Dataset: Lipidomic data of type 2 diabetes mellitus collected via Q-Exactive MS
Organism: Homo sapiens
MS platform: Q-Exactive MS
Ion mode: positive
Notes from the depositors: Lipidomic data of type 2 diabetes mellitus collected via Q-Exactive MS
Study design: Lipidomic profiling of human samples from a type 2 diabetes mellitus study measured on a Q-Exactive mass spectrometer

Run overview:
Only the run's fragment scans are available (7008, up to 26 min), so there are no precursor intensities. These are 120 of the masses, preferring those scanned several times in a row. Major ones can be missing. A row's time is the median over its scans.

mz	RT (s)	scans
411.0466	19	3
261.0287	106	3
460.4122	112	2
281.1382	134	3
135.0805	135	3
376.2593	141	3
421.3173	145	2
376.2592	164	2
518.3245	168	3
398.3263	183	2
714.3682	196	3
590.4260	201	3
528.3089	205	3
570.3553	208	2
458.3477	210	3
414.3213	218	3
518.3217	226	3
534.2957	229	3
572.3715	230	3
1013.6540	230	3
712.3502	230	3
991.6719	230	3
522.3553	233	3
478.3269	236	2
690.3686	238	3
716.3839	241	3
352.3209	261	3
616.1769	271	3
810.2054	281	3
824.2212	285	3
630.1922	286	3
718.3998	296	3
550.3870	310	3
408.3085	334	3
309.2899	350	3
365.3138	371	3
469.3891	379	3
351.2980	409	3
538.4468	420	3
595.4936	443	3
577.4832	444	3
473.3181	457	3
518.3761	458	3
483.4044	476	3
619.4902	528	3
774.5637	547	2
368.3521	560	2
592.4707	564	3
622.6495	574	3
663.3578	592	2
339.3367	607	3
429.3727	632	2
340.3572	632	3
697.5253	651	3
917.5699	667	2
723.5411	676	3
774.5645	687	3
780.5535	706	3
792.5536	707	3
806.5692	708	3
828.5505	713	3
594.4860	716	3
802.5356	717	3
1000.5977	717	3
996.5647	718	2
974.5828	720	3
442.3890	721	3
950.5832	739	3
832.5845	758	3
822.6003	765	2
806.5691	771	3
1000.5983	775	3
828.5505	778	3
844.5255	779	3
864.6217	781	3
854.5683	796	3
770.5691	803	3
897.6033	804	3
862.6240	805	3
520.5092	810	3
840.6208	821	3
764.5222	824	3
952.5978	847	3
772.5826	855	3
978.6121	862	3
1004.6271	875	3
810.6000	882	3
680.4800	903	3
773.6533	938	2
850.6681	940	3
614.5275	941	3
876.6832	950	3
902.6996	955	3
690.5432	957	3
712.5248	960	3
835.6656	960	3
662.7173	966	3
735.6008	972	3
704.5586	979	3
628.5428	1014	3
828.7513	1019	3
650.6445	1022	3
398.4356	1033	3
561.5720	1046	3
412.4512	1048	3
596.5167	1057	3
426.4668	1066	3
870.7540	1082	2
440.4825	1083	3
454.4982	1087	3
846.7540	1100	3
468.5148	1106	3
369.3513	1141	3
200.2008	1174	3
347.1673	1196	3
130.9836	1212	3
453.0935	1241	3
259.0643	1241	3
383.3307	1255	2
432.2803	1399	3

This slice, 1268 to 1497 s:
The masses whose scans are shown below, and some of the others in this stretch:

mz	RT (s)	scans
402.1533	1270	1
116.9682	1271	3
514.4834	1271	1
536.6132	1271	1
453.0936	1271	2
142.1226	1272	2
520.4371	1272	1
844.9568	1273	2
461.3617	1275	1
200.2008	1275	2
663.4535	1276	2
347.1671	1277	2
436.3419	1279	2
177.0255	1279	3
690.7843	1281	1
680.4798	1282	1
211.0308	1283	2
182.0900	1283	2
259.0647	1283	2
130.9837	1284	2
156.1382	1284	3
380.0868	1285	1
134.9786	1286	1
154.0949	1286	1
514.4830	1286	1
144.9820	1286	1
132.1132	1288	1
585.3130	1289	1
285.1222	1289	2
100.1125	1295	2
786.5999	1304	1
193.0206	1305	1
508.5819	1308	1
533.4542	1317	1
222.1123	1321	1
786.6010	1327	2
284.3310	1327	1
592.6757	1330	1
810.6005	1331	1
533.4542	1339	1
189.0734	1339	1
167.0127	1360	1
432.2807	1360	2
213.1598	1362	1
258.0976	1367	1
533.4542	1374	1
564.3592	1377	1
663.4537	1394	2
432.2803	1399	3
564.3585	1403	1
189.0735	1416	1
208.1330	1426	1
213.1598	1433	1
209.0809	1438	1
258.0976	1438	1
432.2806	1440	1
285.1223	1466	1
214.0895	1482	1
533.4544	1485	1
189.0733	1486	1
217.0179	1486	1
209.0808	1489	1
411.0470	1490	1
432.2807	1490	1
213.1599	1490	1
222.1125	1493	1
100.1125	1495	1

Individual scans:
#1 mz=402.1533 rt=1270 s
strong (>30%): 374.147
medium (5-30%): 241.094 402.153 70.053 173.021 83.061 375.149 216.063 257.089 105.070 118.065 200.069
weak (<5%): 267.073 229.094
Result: Low-mass fragments fit 118.065 C8H8N+, 105.070 C8H9+, 83.061 C4H7N2+.

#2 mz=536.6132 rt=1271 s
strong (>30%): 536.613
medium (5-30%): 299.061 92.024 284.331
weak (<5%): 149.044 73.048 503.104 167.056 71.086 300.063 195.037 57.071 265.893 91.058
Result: Best ion formula, uncertain: C37H78N+.

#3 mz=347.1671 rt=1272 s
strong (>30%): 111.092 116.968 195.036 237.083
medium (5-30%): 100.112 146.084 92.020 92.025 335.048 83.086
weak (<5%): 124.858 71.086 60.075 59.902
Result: Low-mass fragments fit 111.092 C6H11N2+, 100.112 C6H14N+, 92.025 C4H2N3+, 83.086 C6H11+.

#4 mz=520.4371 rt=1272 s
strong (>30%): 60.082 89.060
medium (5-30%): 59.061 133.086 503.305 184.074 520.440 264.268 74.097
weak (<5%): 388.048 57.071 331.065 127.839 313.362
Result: Low-mass fragments fit 133.086 C6H13O3+, 89.060 C4H9O2+, 74.097 C4H12N+, 59.061 C2H7N2+. Commonly read as 133.086 (polyethylene glycol unit), 89.060 (polyethylene glycol unit), though other structures fit.

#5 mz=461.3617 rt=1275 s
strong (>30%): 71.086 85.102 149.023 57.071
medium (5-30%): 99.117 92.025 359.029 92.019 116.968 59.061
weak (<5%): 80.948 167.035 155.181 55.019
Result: Tentatively CC(C)CCCCCCCCOC(=O)c1ccccc1C(=O)OCCCCCCCC(C)C or a related isomer (C29H48O4, [M+H]+). Confidence 0.51. Class: Benzene and substituted derivatives.
Fragment ions:
167.035 = C8H7O4+
155.181 = C11H23+
149.023 = C8H5O3+
99.117 = C7H15+
85.102 = C6H13+
71.086 = C5H11+
57.071 = C4H9+
55.019 = C3H3O+
Structure candidates for C29H48O4 [M+H]+, most likely first:
CC(C)CCCCCCCCOC(=O)c1ccccc1C(=O)OCCCCCCCC(C)C (0.16)
1-O-decyl 2-O-undecyl benzene-1,2-dicarboxylate, CCCCCCCCCCCOC(=O)c1ccccc1C(=O)OCCCCCCCCCC (0.08)
CC(C)CCCCCCCCCCOC(=O)c1ccccc1C(=O)OCCCCCC(C)C (0.05)
1-O-decyl 2-O-(9-methyldecyl) benzene-1,2-dicarboxylate, CCCCCCCCCCOC(=O)c1ccccc1C(=O)OCCCCCCCCC(C)C (0.04)
2-O-(8-methylnonyl) 1-O-undecyl benzene-1,2-dicarboxylate, CCCCCCCCCCCOC(=O)c1ccccc1C(=O)OCCCCCCCC(C)C (0.03)
something else (0.64)

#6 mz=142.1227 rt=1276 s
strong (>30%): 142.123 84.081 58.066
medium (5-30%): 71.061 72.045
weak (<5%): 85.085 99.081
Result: C8H16NO+; most likely C8H15NO as [M+H]+. No structure assigned. Confidence 0.72.
Fragment ions:
142.123 = C8H16NO+ precursor
84.081 = C5H10N+ (loss of C3H6O)
72.045 = C3H6NO+ (loss of C5H10)
58.066 = C3H8N+ (loss of C5H8O)

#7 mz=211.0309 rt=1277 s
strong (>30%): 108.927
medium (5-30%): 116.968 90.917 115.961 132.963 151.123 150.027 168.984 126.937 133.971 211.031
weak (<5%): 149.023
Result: Likely inorganic or metal-containing ion. Confidence 0.80.

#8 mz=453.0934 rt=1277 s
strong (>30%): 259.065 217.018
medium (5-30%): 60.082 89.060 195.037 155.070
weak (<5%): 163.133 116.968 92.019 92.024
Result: Ranked ion formulas (unconfirmed): C14H23N4O9P2+, score 0.44. Low-mass fragments fit 89.060 C4H9O2+.

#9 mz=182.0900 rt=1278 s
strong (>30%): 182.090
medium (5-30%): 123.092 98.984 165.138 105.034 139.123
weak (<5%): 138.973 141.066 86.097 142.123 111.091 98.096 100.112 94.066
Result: The ion is C6H13N3NaO2+. Another ion of the same compound would help confirm this.

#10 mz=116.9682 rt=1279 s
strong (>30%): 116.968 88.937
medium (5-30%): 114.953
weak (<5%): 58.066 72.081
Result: Likely inorganic or metal-containing ion. Confidence 0.80.

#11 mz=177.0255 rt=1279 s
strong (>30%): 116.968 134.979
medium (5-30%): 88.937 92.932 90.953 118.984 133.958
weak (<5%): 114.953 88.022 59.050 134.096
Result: Likely inorganic or metal-containing ion. Confidence 0.80.

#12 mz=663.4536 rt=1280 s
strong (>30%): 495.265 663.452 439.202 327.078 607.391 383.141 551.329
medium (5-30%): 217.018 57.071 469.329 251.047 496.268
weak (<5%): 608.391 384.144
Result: The ion is C42H64O4P+.

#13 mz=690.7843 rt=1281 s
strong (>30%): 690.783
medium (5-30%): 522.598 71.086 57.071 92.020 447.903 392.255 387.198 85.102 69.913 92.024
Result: C48H100N+; most likely C48H99N as [M+H]+. No structure assigned. Confidence 0.78. Class: Organonitrogen compounds.
Fragment ions:
690.783 = C48H100N+ precursor
522.598 = C36H76N+
85.102 = C6H13+
71.086 = C5H11+
57.071 = C4H9+
Structure candidates, most likely first:
N,N-dihexadecylhexadecan-1-amine, CCCCCCCCCCCCCCCCN(CCCCCCCCCCCCCCCC)CCCCCCCCCCCCCCCC as [M+H]+ (0.17)
tetradodecylazanium, CCCCCCCCCCCC[N+](CCCCCCCCCCCC)(CCCCCCCCCCCC)CCCCCCCCCCCC as [M]+ (0.13)
something else (0.70)

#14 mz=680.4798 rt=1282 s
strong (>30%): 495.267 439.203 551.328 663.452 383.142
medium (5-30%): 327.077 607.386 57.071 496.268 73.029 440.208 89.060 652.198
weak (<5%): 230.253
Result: Likely Tris(2,4-di-tert-butylphenyl)phosphate, CC(C)(C)c1ccc(OP(=O)(Oc2ccc(C(C)(C)C)cc2C(C)(C)C)Oc2ccc(C(C)(C)C)cc2C(C)(C)C)c(C(C)(C)C)c1 (C42H63O4P, [M+NH4]+).

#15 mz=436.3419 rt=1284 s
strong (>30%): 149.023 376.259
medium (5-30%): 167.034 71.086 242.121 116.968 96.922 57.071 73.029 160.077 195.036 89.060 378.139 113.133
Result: Tentatively Diisononyl phthalate, CC(C)CCCCCCOC(=O)c1ccccc1C(=O)OCCCCCCC(C)C or a related isomer (C26H42O4, [M+NH4]+). Confidence 0.52. Class: Benzene and substituted derivatives.
Fragment ions:
167.034 = C8H7O4+
160.077 = C10H10NO+
149.023 = C8H5O3+
113.133 = C8H17+
73.029 = C3H5O2+
71.086 = C5H11+
57.071 = C4H9+

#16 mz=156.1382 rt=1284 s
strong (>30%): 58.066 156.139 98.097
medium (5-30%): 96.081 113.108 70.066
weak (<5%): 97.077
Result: Tentatively Triacetonamine, CC1(C)CC(=O)CC(C)(C)N1 (C9H17NO, [M+H]+). Confidence 0.66.
Fragment ions:
156.139 = C9H18NO+ precursor
98.097 = C6H12N+ (loss of C3H6O)
96.081 = C6H10N+ (loss of C3H8O)
70.066 = C4H8N+ (loss of C5H10O)
58.066 = C3H8N+ (loss of C6H10O)
Structure candidates for C9H17NO [M+H]+, most likely first:
Triacetonamine, CC1(C)CC(=O)CC(C)(C)N1 (0.66)
something else (0.34)

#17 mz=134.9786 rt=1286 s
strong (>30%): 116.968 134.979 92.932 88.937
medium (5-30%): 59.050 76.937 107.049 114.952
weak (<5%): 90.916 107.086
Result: Likely inorganic or metal-containing ion. Confidence 0.80.

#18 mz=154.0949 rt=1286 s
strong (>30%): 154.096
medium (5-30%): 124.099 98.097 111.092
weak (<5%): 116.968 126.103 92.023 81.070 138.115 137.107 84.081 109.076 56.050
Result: The ion is C5H13N3NaO+. Another ion of the same compound would help confirm this.

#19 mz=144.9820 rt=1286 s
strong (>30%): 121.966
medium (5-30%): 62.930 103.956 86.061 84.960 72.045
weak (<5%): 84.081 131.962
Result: Likely inorganic or metal-containing ion. Confidence 0.80.

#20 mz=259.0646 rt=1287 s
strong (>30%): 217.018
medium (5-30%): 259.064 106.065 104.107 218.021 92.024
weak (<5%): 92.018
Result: Losses from the precursor: C3H6 to 217.018. Low-mass fragments fit 106.065 C7H8N+, 92.024 C4H2N3+.

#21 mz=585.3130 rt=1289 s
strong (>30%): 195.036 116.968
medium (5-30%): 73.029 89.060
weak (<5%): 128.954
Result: Low-mass fragments fit 89.060 C4H9O2+, 73.029 C3H5O2+.

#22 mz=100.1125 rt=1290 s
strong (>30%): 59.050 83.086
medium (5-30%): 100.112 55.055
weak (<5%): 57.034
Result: The ion is C6H14N+. Much of the strong signal is not assigned to this ion.

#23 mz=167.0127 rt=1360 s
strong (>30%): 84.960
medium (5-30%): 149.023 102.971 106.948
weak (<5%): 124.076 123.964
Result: Likely inorganic or metal-containing ion. Confidence 0.80.

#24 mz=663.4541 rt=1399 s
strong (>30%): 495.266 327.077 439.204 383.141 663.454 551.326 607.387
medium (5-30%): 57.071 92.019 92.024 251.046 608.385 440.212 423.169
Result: Best ion formula, uncertain: C42H64O4P+. This spectrum alone may not be enough to confirm it. Confidence 0.77.
Fragment ions:
663.454 = C42H64O4P+ precursor
495.266 = C30H40O4P+
439.204 = C26H32O4P+
383.141 = C22H24O4P+
57.071 = C4H9+
Structure candidates for C42H63O4P [M+H]+, most likely first:
Tris(2,4-di-tert-butylphenyl)phosphate, CC(C)(C)c1ccc(OP(=O)(Oc2ccc(C(C)(C)C)cc2C(C)(C)C)Oc2ccc(C(C)(C)C)cc2C(C)(C)C)c(C(C)(C)C)c1 (0.13)
tris[4-(2,4,4-trimethylpentan-2-yl)phenyl] phosphate, CC(C)(C)CC(C)(C)c1ccc(OP(=O)(Oc2ccc(C(C)(C)CC(C)(C)C)cc2)Oc2ccc(C(C)(C)CC(C)(C)C)cc2)cc1 (0.04)
tris(4-octylphenyl) phosphate, CCCCCCCCc1ccc(OP(=O)(Oc2ccc(CCCCCCCC)cc2)Oc2ccc(CCCCCCCC)cc2)cc1 (0.03)
tris(3,5-ditert-butylphenyl) phosphate, CC(C)(C)c1cc(OP(=O)(Oc2cc(C(C)(C)C)cc(C(C)(C)C)c2)Oc2cc(C(C)(C)C)cc(C(C)(C)C)c2)cc(C(C)(C)C)c1 (0.03)
tris(3,4-ditert-butylphenyl) phosphate, CC(C)(C)c1ccc(OP(=O)(Oc2ccc(C(C)(C)C)c(C(C)(C)C)c2)Oc2ccc(C(C)(C)C)c(C(C)(C)C)c2)cc1C(C)(C)C (0.03)
something else (0.74)

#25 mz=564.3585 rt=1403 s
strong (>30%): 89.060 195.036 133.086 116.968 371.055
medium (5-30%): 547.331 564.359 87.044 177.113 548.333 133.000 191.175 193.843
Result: Tentatively dodecaethylene glycol, OCCOCCOCCOCCOCCOCCOCCOCCOCCOCCOCCOCCO (C24H50O13, [M+NH4]+).

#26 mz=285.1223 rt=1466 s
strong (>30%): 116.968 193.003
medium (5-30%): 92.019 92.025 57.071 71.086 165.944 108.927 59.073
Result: Low-mass fragments fit 92.025 C4H2N3+, 71.086 C5H11+, 57.071 C4H9+.

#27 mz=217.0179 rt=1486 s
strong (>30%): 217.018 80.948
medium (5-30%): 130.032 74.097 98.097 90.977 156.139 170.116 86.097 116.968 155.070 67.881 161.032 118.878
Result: No annotation.

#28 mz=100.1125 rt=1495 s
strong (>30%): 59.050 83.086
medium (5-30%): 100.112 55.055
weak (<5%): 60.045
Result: The ion is C6H14N+. Confidence 0.97.
Fragment ions:
100.112 = C6H14N+ precursor
83.086 = C6H11+ (loss of NH3)
55.055 = C4H7+ (loss of C2H7N)

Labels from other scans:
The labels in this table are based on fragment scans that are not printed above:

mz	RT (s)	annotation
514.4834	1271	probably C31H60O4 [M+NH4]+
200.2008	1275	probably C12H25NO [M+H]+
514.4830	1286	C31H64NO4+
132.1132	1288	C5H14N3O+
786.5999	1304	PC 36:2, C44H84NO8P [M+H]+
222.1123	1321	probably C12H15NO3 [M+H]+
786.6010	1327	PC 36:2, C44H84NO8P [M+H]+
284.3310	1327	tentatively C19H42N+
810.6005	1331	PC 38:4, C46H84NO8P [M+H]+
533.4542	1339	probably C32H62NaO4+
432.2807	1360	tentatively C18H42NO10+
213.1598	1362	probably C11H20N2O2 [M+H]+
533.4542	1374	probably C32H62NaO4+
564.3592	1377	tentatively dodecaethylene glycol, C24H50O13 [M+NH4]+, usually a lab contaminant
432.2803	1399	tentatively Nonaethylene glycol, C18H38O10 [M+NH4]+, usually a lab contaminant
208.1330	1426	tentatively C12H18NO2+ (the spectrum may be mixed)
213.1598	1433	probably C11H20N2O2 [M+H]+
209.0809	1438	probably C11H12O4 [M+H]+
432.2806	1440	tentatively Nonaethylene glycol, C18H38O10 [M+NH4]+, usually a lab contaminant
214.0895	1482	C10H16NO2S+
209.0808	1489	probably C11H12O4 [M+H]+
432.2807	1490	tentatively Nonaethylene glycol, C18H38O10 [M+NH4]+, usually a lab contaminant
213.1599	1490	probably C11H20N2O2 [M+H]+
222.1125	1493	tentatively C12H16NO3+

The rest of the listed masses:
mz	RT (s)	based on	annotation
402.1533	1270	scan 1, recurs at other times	not assigned (perhaps background, or a peak's tail)
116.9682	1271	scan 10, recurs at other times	probably an inorganic or metal-containing ion (perhaps background, or a peak's tail)
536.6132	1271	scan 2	tentatively C37H78N+
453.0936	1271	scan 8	not assigned
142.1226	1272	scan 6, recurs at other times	probably C8H15NO [M+H]+ (perhaps background, or a peak's tail)
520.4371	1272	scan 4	not assigned
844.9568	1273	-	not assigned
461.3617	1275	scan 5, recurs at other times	tentatively CC(C)CCCCCCCCOC(=O)c1ccccc1C(=O)OCCCCCCCC(C)C or an isomer, C29H48O4 [M+H]+, usually a lab contaminant (perhaps background, or a peak's tail)
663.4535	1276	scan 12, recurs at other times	probably C42H64O4P+ (perhaps background, or a peak's tail)
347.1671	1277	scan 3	not assigned
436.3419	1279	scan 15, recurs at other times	tentatively Diisononyl phthalate or an isomer, C26H42O4 [M+NH4]+, usually a lab contaminant (perhaps background, or a peak's tail)
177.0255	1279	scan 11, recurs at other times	probably an inorganic or metal-containing ion (perhaps background, or a peak's tail)
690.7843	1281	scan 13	probably C48H99N [M+H]+
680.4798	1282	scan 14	likely Tris(2,4-di-tert-butylphenyl)phosphate, C42H63O4P [M+NH4]+, usually a lab contaminant
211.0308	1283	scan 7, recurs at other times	probably an inorganic or metal-containing ion (perhaps background, or a peak's tail)
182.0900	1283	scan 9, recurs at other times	probably C6H13N3NaO2+ (perhaps background, or a peak's tail)
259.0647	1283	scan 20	not assigned
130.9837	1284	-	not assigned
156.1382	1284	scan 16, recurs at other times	tentatively Triacetonamine, C9H17NO [M+H]+, usually a lab contaminant (perhaps background, or a peak's tail)
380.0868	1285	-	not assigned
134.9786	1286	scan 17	probably an inorganic or metal-containing ion
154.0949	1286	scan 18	probably C5H13N3NaO+
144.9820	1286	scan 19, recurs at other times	probably an inorganic or metal-containing ion (perhaps background, or a peak's tail)
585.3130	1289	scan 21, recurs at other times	not assigned (perhaps background, or a peak's tail)
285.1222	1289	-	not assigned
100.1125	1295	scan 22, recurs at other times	probably C6H14N+ (the spectrum may be mixed) (perhaps background, or a peak's tail)
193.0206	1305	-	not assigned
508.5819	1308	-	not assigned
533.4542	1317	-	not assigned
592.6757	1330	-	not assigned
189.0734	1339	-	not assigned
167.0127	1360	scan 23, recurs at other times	probably an inorganic or metal-containing ion (perhaps background, or a peak's tail)
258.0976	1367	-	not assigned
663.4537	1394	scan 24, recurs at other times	tentatively C42H64O4P+ (perhaps background, or a peak's tail)
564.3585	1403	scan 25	tentatively dodecaethylene glycol, C24H50O13 [M+NH4]+, usually a lab contaminant
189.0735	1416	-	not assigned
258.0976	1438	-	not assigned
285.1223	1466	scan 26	not assigned
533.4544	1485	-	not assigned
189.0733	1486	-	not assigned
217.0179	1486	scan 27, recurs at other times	not assigned (perhaps background, or a peak's tail)
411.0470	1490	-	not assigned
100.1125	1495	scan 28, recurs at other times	C6H14N+ (perhaps background, or a peak's tail)